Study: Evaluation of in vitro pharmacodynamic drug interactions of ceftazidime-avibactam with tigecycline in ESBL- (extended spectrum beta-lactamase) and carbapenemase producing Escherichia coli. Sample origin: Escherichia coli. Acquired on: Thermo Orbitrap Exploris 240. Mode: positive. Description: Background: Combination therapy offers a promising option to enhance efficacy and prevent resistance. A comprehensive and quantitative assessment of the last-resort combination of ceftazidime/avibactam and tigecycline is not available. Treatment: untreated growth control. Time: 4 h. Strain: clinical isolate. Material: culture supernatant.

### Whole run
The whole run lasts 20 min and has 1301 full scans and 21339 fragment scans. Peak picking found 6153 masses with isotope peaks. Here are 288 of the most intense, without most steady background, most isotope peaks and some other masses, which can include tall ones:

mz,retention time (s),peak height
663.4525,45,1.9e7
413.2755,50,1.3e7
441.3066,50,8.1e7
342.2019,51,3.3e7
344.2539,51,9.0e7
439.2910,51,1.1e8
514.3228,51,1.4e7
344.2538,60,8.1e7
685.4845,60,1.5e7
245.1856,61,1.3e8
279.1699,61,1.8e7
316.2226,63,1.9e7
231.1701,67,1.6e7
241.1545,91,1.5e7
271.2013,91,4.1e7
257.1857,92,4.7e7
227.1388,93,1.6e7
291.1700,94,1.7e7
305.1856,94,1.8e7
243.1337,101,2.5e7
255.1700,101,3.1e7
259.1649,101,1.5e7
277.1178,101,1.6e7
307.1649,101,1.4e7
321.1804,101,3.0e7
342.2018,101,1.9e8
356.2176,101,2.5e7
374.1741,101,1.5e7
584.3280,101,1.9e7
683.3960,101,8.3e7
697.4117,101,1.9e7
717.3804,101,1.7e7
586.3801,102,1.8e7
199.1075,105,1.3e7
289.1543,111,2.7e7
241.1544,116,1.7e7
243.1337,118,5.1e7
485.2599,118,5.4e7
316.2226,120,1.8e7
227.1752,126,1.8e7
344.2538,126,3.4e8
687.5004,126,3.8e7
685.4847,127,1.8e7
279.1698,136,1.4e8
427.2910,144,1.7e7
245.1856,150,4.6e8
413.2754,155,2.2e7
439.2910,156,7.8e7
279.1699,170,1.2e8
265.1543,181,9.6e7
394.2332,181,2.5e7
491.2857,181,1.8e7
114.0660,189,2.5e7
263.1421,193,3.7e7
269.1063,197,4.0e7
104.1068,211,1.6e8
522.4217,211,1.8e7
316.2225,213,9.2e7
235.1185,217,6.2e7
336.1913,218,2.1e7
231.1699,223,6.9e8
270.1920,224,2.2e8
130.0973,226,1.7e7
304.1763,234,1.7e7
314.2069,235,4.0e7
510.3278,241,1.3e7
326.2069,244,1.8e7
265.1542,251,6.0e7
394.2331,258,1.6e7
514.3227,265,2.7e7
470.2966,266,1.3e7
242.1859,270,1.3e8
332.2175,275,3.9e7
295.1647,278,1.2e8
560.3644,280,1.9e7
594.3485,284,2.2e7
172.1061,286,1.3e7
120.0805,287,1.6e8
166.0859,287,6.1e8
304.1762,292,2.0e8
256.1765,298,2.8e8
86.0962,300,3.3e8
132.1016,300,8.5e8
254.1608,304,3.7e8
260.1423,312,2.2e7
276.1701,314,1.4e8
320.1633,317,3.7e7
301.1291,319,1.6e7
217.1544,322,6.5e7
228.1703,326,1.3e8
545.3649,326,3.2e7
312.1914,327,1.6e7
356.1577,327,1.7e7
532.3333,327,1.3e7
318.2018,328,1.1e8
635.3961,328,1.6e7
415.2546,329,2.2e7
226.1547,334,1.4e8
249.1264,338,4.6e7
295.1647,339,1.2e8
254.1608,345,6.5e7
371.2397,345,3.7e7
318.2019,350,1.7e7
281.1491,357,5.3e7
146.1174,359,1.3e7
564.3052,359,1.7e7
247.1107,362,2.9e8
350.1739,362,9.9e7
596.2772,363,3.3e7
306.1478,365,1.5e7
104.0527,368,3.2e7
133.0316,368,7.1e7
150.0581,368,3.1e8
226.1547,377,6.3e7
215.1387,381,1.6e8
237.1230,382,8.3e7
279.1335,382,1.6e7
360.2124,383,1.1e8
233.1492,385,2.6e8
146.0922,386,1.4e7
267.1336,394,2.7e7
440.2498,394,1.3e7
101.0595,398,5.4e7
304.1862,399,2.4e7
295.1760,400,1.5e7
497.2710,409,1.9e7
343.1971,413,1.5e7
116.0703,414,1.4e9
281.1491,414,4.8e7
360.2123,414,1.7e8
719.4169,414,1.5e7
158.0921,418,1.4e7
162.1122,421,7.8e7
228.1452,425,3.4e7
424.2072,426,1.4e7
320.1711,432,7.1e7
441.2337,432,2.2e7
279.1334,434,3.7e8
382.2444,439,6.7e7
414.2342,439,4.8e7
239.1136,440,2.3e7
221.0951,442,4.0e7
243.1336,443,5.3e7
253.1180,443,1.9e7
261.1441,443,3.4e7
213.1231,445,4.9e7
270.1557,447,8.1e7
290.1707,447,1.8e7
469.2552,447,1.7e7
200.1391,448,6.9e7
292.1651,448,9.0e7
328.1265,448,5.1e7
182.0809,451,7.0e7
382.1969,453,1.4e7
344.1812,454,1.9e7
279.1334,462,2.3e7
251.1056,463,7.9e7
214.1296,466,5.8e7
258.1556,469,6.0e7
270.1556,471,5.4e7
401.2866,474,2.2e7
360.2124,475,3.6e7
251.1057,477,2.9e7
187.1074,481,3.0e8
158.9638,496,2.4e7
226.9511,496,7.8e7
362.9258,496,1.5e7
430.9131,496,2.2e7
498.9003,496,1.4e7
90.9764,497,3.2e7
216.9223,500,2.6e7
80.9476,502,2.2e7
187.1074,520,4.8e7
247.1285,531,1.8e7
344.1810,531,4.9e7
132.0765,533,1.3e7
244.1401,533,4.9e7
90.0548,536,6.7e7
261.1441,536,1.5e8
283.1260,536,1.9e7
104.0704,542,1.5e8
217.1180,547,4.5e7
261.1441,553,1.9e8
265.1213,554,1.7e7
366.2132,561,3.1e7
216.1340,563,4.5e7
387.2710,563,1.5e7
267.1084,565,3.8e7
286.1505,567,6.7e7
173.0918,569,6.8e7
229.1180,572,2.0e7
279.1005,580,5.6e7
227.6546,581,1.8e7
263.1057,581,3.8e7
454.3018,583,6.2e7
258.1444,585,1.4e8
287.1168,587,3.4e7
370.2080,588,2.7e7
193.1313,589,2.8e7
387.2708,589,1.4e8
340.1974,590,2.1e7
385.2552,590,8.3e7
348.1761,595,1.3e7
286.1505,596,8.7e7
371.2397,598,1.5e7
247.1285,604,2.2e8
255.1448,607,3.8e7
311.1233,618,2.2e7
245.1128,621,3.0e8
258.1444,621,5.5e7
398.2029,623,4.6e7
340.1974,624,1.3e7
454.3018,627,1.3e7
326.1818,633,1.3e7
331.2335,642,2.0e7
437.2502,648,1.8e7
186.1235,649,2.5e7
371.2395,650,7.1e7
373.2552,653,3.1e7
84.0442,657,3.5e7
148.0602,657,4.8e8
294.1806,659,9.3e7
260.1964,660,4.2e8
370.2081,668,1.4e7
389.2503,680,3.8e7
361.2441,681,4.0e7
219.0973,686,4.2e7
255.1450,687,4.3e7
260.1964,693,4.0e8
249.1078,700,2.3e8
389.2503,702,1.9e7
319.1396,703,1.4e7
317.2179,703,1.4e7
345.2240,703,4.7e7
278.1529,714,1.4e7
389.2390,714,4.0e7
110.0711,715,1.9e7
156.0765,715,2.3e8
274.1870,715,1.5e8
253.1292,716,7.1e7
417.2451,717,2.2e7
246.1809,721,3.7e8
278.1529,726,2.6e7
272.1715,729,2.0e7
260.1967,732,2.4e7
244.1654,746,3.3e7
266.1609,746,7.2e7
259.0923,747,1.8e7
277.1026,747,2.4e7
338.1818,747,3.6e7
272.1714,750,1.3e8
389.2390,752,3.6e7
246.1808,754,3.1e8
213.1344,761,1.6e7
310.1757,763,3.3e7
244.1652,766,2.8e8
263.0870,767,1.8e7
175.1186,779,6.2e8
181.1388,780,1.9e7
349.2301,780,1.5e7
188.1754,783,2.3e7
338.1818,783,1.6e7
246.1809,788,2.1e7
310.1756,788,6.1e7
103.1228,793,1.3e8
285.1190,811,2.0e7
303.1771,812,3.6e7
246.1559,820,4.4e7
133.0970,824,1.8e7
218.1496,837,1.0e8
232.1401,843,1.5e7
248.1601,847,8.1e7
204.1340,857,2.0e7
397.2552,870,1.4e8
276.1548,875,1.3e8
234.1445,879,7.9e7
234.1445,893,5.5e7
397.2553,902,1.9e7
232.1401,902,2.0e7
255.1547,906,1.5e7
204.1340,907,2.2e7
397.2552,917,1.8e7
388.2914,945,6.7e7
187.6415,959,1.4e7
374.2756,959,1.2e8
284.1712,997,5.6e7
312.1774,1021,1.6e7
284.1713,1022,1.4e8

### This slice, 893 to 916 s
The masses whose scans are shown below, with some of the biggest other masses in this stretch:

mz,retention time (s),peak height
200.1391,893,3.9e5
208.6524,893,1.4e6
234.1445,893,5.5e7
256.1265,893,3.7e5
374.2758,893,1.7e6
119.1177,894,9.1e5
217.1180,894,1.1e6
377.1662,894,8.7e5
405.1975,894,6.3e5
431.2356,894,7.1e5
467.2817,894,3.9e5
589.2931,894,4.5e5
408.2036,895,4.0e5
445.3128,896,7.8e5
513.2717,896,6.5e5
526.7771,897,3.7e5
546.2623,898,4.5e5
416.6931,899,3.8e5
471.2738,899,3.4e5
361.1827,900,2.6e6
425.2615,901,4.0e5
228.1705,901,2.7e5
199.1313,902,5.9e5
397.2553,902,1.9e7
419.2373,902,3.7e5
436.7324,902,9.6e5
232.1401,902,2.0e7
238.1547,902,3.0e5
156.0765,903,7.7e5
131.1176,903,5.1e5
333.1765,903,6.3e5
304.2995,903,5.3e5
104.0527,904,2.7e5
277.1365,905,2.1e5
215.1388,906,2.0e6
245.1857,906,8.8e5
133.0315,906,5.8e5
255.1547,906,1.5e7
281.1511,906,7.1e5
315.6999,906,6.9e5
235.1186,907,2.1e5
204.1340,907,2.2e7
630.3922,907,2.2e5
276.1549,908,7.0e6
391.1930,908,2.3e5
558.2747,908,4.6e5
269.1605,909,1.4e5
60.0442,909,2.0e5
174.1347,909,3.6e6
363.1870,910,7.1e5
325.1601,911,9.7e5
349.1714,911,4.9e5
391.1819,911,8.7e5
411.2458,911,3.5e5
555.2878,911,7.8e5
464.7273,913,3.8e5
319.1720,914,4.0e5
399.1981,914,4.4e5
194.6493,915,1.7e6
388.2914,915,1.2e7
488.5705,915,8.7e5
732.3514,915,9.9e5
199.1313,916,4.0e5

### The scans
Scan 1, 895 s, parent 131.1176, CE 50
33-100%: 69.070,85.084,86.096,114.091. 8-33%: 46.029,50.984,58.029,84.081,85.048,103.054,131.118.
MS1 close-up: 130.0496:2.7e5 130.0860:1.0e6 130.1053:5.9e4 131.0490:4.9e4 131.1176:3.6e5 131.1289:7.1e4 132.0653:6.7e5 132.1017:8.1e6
Likely formula C6H14N2O ([M+H]+, ion C6H15N2O+). (p = 0.97). Likely class: Carboxylic acids and derivatives.
Peak formulas, by exact mass: 131.118 precursor | 114.091 C6H12NO+ (loss of NH3) | 86.096 C5H12N+ (loss of CH3NO) | 84.081 C5H10N+ (loss of CH5NO) | 69.070 C5H9+ (loss of CH6N2O) | 58.029 C2H4NO+ (loss of C4H11N) | 46.029 CH4NO+ (loss of C5H11N)
Chance of each structure for C6H14N2O [M+H]+: 0.45 N-(5-aminopentyl)formamide, NCCCCCNC=O | 0.55 not listed

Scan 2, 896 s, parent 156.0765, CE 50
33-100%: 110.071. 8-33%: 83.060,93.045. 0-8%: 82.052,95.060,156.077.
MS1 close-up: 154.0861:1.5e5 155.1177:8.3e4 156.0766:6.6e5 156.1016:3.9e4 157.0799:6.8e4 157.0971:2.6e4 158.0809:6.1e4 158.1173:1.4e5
Level 2: histidine | C6H9N3O2 | [M+H]+ | NC(Cc1cnc[nH]1)C(=O)O Isomers are not excluded. Compound class: Organic acids and derivatives > Carboxylic acids and derivatives.
Peak formulas, by exact mass: 156.077 precursor | 110.071 C5H8N3+ histidine immonium | 95.060 C5H7N2+ (loss of CH3NO2) | 93.045 C5H5N2+ (loss of CH5NO2) | 83.060 C4H7N2+ (loss of C2H3NO2)

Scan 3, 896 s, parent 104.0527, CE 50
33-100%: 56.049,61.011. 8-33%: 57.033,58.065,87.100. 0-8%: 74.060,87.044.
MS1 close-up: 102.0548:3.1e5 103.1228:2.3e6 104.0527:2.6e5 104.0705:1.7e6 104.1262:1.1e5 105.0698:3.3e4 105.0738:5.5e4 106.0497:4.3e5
Ion formula C4H10NS+; adduct and structure open. May be an in-source fragment. (p = 1.00).
Peak formulas, by exact mass: 61.011 C2H5S+ (loss of C2H5N) | 58.065 C3H8N+ (loss of CH2S) | 56.049 C3H6N+ (loss of CH4S)

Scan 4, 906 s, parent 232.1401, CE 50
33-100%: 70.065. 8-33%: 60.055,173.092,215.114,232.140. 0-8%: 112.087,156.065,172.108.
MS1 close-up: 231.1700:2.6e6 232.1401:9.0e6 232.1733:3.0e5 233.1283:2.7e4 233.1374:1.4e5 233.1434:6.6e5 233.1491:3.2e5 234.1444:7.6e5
[M+H]+ of C8H17N5O3; a weak lead is Arginylglycine, N=C(N)NCCCC(N)C(=O)NCC(=O)O or something close to it. (p = 0.64). Likely class: Carboxylic acids and derivatives.
Peak formulas, by exact mass: 232.140 precursor | 215.114 C8H15N4O3+ (loss of NH3) | 173.092 C7H13N2O3+ (loss of CH5N3) | 172.108 C7H14N3O2+ (loss of CH4N2O) | 112.087 C5H10N3+ (loss of C3H8N2O3) | 70.065 C4H8N+ (loss of C4H10N4O3)

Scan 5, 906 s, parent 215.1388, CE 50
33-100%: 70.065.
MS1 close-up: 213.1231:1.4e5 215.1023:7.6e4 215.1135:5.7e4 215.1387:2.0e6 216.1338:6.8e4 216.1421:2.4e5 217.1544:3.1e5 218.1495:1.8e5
Likely H-Pro-Val-OH, CC(C)C(NC(=O)C1CCCN1)C(=O)O or a close isomer (C10H18N2O3, [M+H]+). (p = 0.77). Likely class: Carboxylic acids and derivatives.
Peak formulas, by exact mass: 70.065 C4H8N+ (loss of C6H11NO3)

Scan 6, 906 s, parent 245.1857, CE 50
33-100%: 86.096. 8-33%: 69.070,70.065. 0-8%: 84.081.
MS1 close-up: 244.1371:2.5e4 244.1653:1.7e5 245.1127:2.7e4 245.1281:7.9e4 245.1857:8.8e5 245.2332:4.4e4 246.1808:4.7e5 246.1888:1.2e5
[M+H]+ of C12H24N2O3; a weak lead is H-Leu-Ile-OH, CCC(C)C(NC(=O)C(N)CC(C)C)C(=O)O or something close to it. (p = 0.57). Likely class: Carboxylic acids and derivatives.
Peak formulas, by exact mass: 86.096 C5H12N+ (loss of C7H13NO3) | 84.081 C5H10N+ (loss of C7H15NO3) | 70.065 C4H8N+ (loss of C8H17NO3) | 69.070 C5H9+ (loss of C7H16N2O3)

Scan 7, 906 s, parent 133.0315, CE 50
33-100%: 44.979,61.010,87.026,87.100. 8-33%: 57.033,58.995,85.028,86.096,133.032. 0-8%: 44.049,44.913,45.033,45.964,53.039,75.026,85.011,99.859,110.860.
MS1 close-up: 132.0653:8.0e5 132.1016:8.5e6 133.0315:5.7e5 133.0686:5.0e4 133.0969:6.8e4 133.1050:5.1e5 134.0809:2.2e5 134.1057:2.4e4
Likely formula C5H8O2S ([M+H]+, ion C5H9O2S+). (p = 0.72) The spectrum may be mixed.
Peak formulas, by exact mass: 133.032 precursor | 87.026 C4H7S+ (loss of CH2O2) | 85.028 C4H5O2+ (loss of CH4S) | 85.011 C4H5S+ (loss of CH4O2) | 75.026 C3H7S+ (loss of C2H2O2) | 61.010 C2H5S+ (loss of C3H4O2) | 58.995 C2H3S+ (loss of C3H6O2) | 57.033 C3H5O+ (loss of C2H4OS) | 53.039 C4H5+ (loss of CH4O2S) | 45.033 C2H5O+ (loss of C3H4OS) | 44.979 CHS+ (loss of C4H8O2)
Chance of each structure for C5H8O2S [M+H]+: 0.19 3-methylsulfanyloxolan-2-one, CSC1CCOC1=O | 0.81 not listed

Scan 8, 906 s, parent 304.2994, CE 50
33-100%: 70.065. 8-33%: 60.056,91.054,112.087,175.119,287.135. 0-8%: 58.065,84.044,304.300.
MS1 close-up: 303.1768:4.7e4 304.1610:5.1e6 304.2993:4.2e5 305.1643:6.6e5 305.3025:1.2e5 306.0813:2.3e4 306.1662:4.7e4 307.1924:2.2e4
[M]+ of C21H38N; a weak lead is Benzododecinium, CCCCCCCCCCCC[N+](C)(C)Cc1ccccc1 or something close to it. (p = 0.68) The spectrum may be mixed.
Peak formulas, by exact mass: 304.300 precursor | 91.054 C7H7+ | 70.065 C4H8N+ | 58.065 C3H8N+

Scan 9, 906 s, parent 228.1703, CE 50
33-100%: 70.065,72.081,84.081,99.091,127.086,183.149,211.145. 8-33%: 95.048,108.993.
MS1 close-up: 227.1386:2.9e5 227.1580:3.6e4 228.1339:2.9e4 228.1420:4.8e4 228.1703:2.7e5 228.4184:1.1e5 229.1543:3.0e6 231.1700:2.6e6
Ion formula C11H22N3O2+; adduct and structure open. (p = 0.97).
Peak formulas, by exact mass: 183.149 C10H19N2O+ (loss of CH3NO) | 127.086 C6H11N2O+ (loss of C5H11NO) | 99.091 C5H11N2+ (loss of C6H11NO2) | 95.048 C6H7O+ (loss of C5H15N3O) | 84.081 C5H10N+ (loss of C6H12N2O2) | 72.081 C4H10N+ (loss of C7H12N2O2) | 70.065 C4H8N+ (loss of C7H14N2O2)

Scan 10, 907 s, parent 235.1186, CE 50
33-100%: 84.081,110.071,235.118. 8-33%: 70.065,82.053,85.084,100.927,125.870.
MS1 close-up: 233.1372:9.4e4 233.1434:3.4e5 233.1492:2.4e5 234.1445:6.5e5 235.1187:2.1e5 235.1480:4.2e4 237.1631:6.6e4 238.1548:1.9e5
Likely Cyclo(his-pro), O=C1C(Cc2cnc[nH]2)N=C(O)C2CCCN12 (C11H14N4O2, [M+H]+). (p = 0.87). Likely class: Carboxylic acids and derivatives.
Peak formulas, by exact mass: 235.118 precursor | 110.071 C5H8N3+ histidine immonium | 84.081 C5H10N+ (loss of C6H5N3O2) | 70.065 C4H8N+ pyrrolinium (proline/pyrrolidine immonium)
Chance of each structure for C11H14N4O2 [M+H]+: 0.87 Cyclo(his-pro), O=C1C(Cc2cnc[nH]2)N=C(O)C2CCCN12 | 0.13 not listed

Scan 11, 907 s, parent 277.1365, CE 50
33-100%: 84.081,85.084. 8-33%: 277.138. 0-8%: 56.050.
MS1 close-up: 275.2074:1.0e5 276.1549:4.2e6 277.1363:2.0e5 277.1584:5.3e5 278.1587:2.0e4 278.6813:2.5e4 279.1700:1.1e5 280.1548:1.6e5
Likely formula C9H22N2O6 ([M+Na]+, ion C9H22N2NaO6+). Another ion of the same compound would help confirm this. (p = 0.91).
Peak formulas, by exact mass: 277.138 precursor | 84.081 C5H10N+ | 56.050 C3H6N+

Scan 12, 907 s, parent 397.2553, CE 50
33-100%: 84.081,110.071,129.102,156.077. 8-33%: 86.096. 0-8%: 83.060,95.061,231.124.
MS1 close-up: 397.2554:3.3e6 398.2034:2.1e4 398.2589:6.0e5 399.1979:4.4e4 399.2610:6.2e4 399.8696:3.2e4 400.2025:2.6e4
[M+H]+ of C18H32N6O4; a weak lead is CC(C)CC(NC(=O)C(Cc1cnc[nH]1)NC(=O)C(N)CCCCN)C(=O)O or something close to it. (p = 0.53). Likely class: Polypeptides.
Peak formulas, by exact mass: 156.077 C6H10N3O2+ | 129.102 C6H13N2O+ | 110.071 C5H8N3+ | 95.061 C5H7N2+ | 86.096 C5H12N+ | 84.081 C5H10N+ | 83.060 C4H7N2+

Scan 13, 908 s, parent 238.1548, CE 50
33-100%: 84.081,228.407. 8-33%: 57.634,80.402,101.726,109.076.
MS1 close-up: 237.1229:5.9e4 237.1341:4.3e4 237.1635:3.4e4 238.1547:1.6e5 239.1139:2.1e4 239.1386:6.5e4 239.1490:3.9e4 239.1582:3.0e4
Likely formula C12H19N3O2 ([M+H]+, ion C12H20N3O2+). (p = 0.82).
Peak formulas, by exact mass: 109.076 C6H9N2+ (loss of C6H11NO2) | 84.081 C5H10N+ (loss of C7H10N2O2)

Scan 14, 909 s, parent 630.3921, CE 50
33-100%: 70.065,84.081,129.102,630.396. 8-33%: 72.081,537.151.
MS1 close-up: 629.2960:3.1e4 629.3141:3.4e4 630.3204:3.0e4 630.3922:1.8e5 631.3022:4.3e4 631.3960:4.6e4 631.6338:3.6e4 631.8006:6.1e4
Low-mass fragments fit 129.102 C6H13N2O+, 84.081 C5H10N+, 72.081 C4H10N+, 70.065 C4H8N+. Commonly read as 84.081 (lysine or pipecolate immonium), 70.065 (proline immonium), though other structures fit.

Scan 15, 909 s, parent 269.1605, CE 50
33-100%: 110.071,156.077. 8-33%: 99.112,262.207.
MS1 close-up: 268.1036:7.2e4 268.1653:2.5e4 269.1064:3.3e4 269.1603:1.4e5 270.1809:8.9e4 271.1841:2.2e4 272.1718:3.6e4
[M+H]+ of C12H20N4O3; a weak lead is Histidinyl-Leucine, CC(C)CC(NC(=O)C(N)Cc1c[nH]cn1)C(=O)O or something close to it. (p = 0.56). Likely class: Carboxylic acids and derivatives.
Peak formulas, by exact mass: 156.077 C6H10N3O2+ (loss of C6H11NO) | 110.071 C5H8N3+ (loss of C7H13NO3)
Chance of each structure for C12H20N4O3 [M+H]+: 0.07 Histidinyl-Leucine, CC(C)CC(NC(=O)C(N)Cc1c[nH]cn1)C(=O)O | 0.03 Histidinyl-Isoleucine, CCC(C)C(NC(=O)C(N)Cc1c[nH]cn1)C(=O)O | 0.90 not listed

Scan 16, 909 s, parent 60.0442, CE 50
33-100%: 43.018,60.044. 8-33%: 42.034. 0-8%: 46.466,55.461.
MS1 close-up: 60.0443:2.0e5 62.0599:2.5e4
[M+H]+ of C2H5NO; a weak lead is Acetamide, CC(N)=O or something close to it. (p = 0.52). Likely class: Carboximidic acids and derivatives.
Peak formulas, by exact mass: 60.044 precursor | 43.018 C2H3O+ (loss of NH3) | 42.034 C2H4N+ (loss of H2O)
Chance of each structure for C2H5NO [M+H]+: 0.48 Acetamide, CC(N)=O | 0.52 not listed

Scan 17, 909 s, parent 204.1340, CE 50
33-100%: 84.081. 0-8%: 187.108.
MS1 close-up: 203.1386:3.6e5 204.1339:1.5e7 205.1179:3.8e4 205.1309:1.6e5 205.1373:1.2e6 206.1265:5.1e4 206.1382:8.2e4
[M+H]+ of C8H17N3O3; a weak lead is lysylglycine, NCCCCC(N)C(=O)NCC(=O)O or something close to it. (p = 0.67). Likely class: Carboxylic acids and derivatives.
Peak formulas, by exact mass: 187.108 C8H15N2O3+ (loss of NH3) | 84.081 C5H10N+ (loss of C3H8N2O3)

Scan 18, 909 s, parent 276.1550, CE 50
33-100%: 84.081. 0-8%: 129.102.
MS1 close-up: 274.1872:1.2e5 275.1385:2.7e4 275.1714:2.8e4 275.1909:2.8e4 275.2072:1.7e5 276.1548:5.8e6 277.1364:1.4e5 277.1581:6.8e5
[M+H]+ of C11H21N3O5; a weak lead is lysylglutamic acid, NCCCCC(N)C(=O)NC(CCC(=O)O)C(=O)O or something close to it. (p = 0.54). Likely class: Carboxylic acids and derivatives.
Peak formulas, by exact mass: 129.102 C6H13N2O+ (loss of C5H9NO4) | 84.081 C5H10N+ (loss of C6H12N2O5)

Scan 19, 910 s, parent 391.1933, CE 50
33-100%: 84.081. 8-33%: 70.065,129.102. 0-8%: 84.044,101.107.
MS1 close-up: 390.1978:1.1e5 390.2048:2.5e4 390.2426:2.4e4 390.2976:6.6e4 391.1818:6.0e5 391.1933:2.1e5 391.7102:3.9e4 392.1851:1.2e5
Best ion formula, uncertain: C14H27N6O7+. (p = 0.50) The spectrum may be mixed.
Peak formulas, by exact mass: 129.102 C6H13N2O+ | 101.107 C5H13N2+ | 84.081 C5H10N+ | 84.044 C4H6NO+ | 70.065 C4H8N+

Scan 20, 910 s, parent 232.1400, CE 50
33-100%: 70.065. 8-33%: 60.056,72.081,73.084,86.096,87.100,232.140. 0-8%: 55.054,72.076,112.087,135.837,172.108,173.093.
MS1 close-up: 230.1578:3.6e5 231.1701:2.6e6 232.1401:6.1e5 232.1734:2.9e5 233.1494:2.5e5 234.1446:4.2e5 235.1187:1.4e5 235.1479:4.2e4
[M+H]+ of C8H17N5O3; a weak lead is Arginylglycine, N=C(N)NCCCC(N)C(=O)NCC(=O)O or something close to it. (p = 0.61). Likely class: Carboxylic acids and derivatives.
Peak formulas, by exact mass: 232.140 precursor | 173.093 C7H13N2O3+ (loss of CH5N3) | 172.108 C7H14N3O2+ (loss of CH4N2O) | 112.087 C5H10N3+ (loss of C3H8N2O3) | 86.096 C5H12N+ (loss of C3H6N4O3) | 72.081 C4H10N+ (loss of C4H8N4O3) | 70.065 C4H8N+ (loss of C4H10N4O3) | 55.054 C4H7+ (loss of C4H11N5O3)

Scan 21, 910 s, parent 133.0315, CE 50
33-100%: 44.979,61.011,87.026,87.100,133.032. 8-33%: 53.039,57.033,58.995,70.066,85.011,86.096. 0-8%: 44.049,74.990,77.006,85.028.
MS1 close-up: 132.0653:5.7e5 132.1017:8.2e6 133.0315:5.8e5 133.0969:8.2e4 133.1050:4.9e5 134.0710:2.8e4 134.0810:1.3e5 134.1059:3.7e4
Likely formula C5H8O2S ([M+H]+, ion C5H9O2S+). (p = 0.73) The spectrum may be mixed.
Peak formulas, by exact mass: 133.032 precursor | 87.026 C4H7S+ (loss of CH2O2) | 85.028 C4H5O2+ (loss of CH4S) | 85.011 C4H5S+ (loss of CH4O2) | 77.006 C2H5OS+ (loss of C3H4O) | 74.990 C2H3OS+ (loss of C3H6O) | 61.011 C2H5S+ (loss of C3H4O2) | 58.995 C2H3S+ (loss of C3H6O2) | 57.033 C3H5O+ (loss of C2H4OS) | 53.039 C4H5+ (loss of CH4O2S) | 44.979 CHS+ (loss of C4H8O2)
Chance of each structure for C5H8O2S [M+H]+: 0.19 3-methylsulfanyloxolan-2-one, CSC1CCOC1=O | 0.81 not listed

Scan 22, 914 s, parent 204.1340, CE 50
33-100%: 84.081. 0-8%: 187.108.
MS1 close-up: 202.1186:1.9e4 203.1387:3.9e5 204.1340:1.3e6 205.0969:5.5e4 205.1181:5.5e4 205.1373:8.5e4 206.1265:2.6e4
[M+H]+ of C8H17N3O3; a weak lead is lysylglycine, NCCCCC(N)C(=O)NCC(=O)O or something close to it. (p = 0.67). Likely class: Carboxylic acids and derivatives.
Peak formulas, by exact mass: 187.108 C8H15N2O3+ (loss of NH3) | 84.081 C5H10N+ (loss of C3H8N2O3)

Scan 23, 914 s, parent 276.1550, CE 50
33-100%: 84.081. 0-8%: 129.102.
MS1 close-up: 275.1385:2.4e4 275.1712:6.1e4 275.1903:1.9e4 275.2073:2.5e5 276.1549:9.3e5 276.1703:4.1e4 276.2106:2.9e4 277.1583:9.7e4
[M+H]+ of C11H21N3O5; a weak lead is lysylglutamic acid, NCCCCC(N)C(=O)NC(CCC(=O)O)C(=O)O or something close to it. (p = 0.53). Likely class: Carboxylic acids and derivatives.
Peak formulas, by exact mass: 129.102 C6H13N2O+ (loss of C5H9NO4) | 84.081 C5H10N+ (loss of C6H12N2O5)

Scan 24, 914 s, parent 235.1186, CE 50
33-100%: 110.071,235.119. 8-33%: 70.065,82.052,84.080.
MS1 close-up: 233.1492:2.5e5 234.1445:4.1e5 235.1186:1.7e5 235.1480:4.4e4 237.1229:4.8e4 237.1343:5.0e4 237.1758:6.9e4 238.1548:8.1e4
Likely Cyclo(his-pro), O=C1C(Cc2cnc[nH]2)N=C(O)C2CCCN12 (C11H14N4O2, [M+H]+). (p = 0.72). Likely class: Carboxylic acids and derivatives.
Peak formulas, by exact mass: 235.119 precursor | 110.071 C5H8N3+ histidine immonium | 84.080 C5H10N+ (loss of C6H5N3O2) | 70.065 C4H8N+ pyrrolinium (proline/pyrrolidine immonium)
Chance of each structure for C11H14N4O2 [M+H]+: 0.72 Cyclo(his-pro), O=C1C(Cc2cnc[nH]2)N=C(O)C2CCCN12 | 0.28 not listed

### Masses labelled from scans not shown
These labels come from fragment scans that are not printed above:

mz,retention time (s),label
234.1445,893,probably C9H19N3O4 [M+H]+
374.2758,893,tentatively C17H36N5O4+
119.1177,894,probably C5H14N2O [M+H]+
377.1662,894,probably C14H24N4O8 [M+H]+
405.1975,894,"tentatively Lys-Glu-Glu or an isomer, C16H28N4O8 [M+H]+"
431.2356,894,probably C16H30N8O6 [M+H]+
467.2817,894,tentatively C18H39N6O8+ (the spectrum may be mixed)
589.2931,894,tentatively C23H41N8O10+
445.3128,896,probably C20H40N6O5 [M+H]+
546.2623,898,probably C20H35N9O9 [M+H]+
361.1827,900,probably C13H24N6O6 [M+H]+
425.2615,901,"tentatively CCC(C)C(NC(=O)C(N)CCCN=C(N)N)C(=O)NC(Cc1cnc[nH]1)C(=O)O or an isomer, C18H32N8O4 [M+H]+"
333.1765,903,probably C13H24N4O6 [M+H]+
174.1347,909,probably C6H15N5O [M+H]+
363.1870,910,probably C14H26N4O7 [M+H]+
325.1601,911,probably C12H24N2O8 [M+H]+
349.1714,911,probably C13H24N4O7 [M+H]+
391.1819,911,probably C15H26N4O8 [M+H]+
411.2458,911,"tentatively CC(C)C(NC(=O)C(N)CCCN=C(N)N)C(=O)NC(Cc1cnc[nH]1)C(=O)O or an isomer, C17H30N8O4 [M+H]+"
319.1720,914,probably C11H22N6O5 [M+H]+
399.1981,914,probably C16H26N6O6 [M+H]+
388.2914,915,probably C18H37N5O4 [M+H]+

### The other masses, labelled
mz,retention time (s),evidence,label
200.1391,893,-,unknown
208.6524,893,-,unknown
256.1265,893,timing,probably [M+Na]+ of the molecule that gives 234.1445 (C9H19N3O4)
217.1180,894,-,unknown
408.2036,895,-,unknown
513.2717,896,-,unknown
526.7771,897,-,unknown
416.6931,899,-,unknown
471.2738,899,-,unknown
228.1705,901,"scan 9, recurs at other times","C11H22N3O2+ (perhaps background, or a peak's tail)"
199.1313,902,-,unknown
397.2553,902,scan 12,"tentatively CC(C)CC(NC(=O)C(Cc1cnc[nH]1)NC(=O)C(N)CCCCN)C(=O)O or an isomer, C18H32N6O4 [M+H]+"
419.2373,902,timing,probably [M+Na]+ of the molecule that gives 397.2553 (C18H32N6O4)
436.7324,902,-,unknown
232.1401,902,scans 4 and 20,"tentatively Arginylglycine or an isomer, C8H17N5O3 [M+H]+"
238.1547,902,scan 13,probably C12H19N3O2 [M+H]+
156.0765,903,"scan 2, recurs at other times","putatively histidine, C6H9N3O2 [M+H]+ (perhaps background, or a peak's tail)"
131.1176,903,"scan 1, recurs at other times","probably C6H14N2O [M+H]+ (perhaps background, or a peak's tail)"
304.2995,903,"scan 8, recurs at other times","tentatively Benzododecinium or an isomer, C21H38N [M]+ (the spectrum may be mixed), usually a lab contaminant (perhaps background, or a peak's tail)"
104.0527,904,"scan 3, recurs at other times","C4H10NS+ (perhaps background, or a peak's tail)"
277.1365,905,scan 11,probably C9H22N2O6 [M+Na]+
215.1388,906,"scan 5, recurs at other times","likely H-Pro-Val-OH or an isomer, C10H18N2O3 [M+H]+ (perhaps background, or a peak's tail)"
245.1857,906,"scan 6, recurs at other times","tentatively H-Leu-Ile-OH or an isomer, C12H24N2O3 [M+H]+ (perhaps background, or a peak's tail)"
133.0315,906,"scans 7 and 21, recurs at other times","probably C5H8O2S [M+H]+ (the spectrum may be mixed) (perhaps background, or a peak's tail)"
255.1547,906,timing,probably [M+H]+ of the molecule that gives 277.1365 (C9H22N2O6)
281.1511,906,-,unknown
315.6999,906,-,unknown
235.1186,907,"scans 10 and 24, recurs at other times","likely Cyclo(his-pro), C11H14N4O2 [M+H]+ (perhaps background, or a peak's tail)"
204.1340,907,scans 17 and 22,"tentatively lysylglycine or an isomer, C8H17N3O3 [M+H]+"
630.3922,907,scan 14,unknown
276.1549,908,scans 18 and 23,"tentatively lysylglutamic acid or an isomer, C11H21N3O5 [M+H]+"
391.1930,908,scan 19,tentatively C14H27N6O7+ (the spectrum may be mixed)
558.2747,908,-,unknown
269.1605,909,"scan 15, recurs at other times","tentatively Histidinyl-Leucine or an isomer, C12H20N4O3 [M+H]+ (perhaps background, or a peak's tail)"
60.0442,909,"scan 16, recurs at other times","tentatively Acetamide or an isomer, C2H5NO [M+H]+ (perhaps background, or a peak's tail)"
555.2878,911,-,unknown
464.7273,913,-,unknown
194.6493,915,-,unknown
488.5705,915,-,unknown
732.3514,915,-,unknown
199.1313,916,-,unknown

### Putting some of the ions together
- At 893 s, 2 masses probably come from one molecule, C9H19N3O4: 234.1445 [M+H]+ and 256.1265 [M+Na]+.
- At 902 s, 2 masses probably come from one molecule, tentatively CC(C)CC(NC(=O)C(Cc1cnc[nH]1)NC(=O)C(N)CCCCN)C(=O)O or an isomer (C18H32N6O4): 397.2553 [M+H]+ and 419.2373 [M+Na]+.
- At 905 s, 2 masses probably come from one molecule, C9H22N2O6: 277.1365 [M+Na]+ and 255.1547 [M+H]+.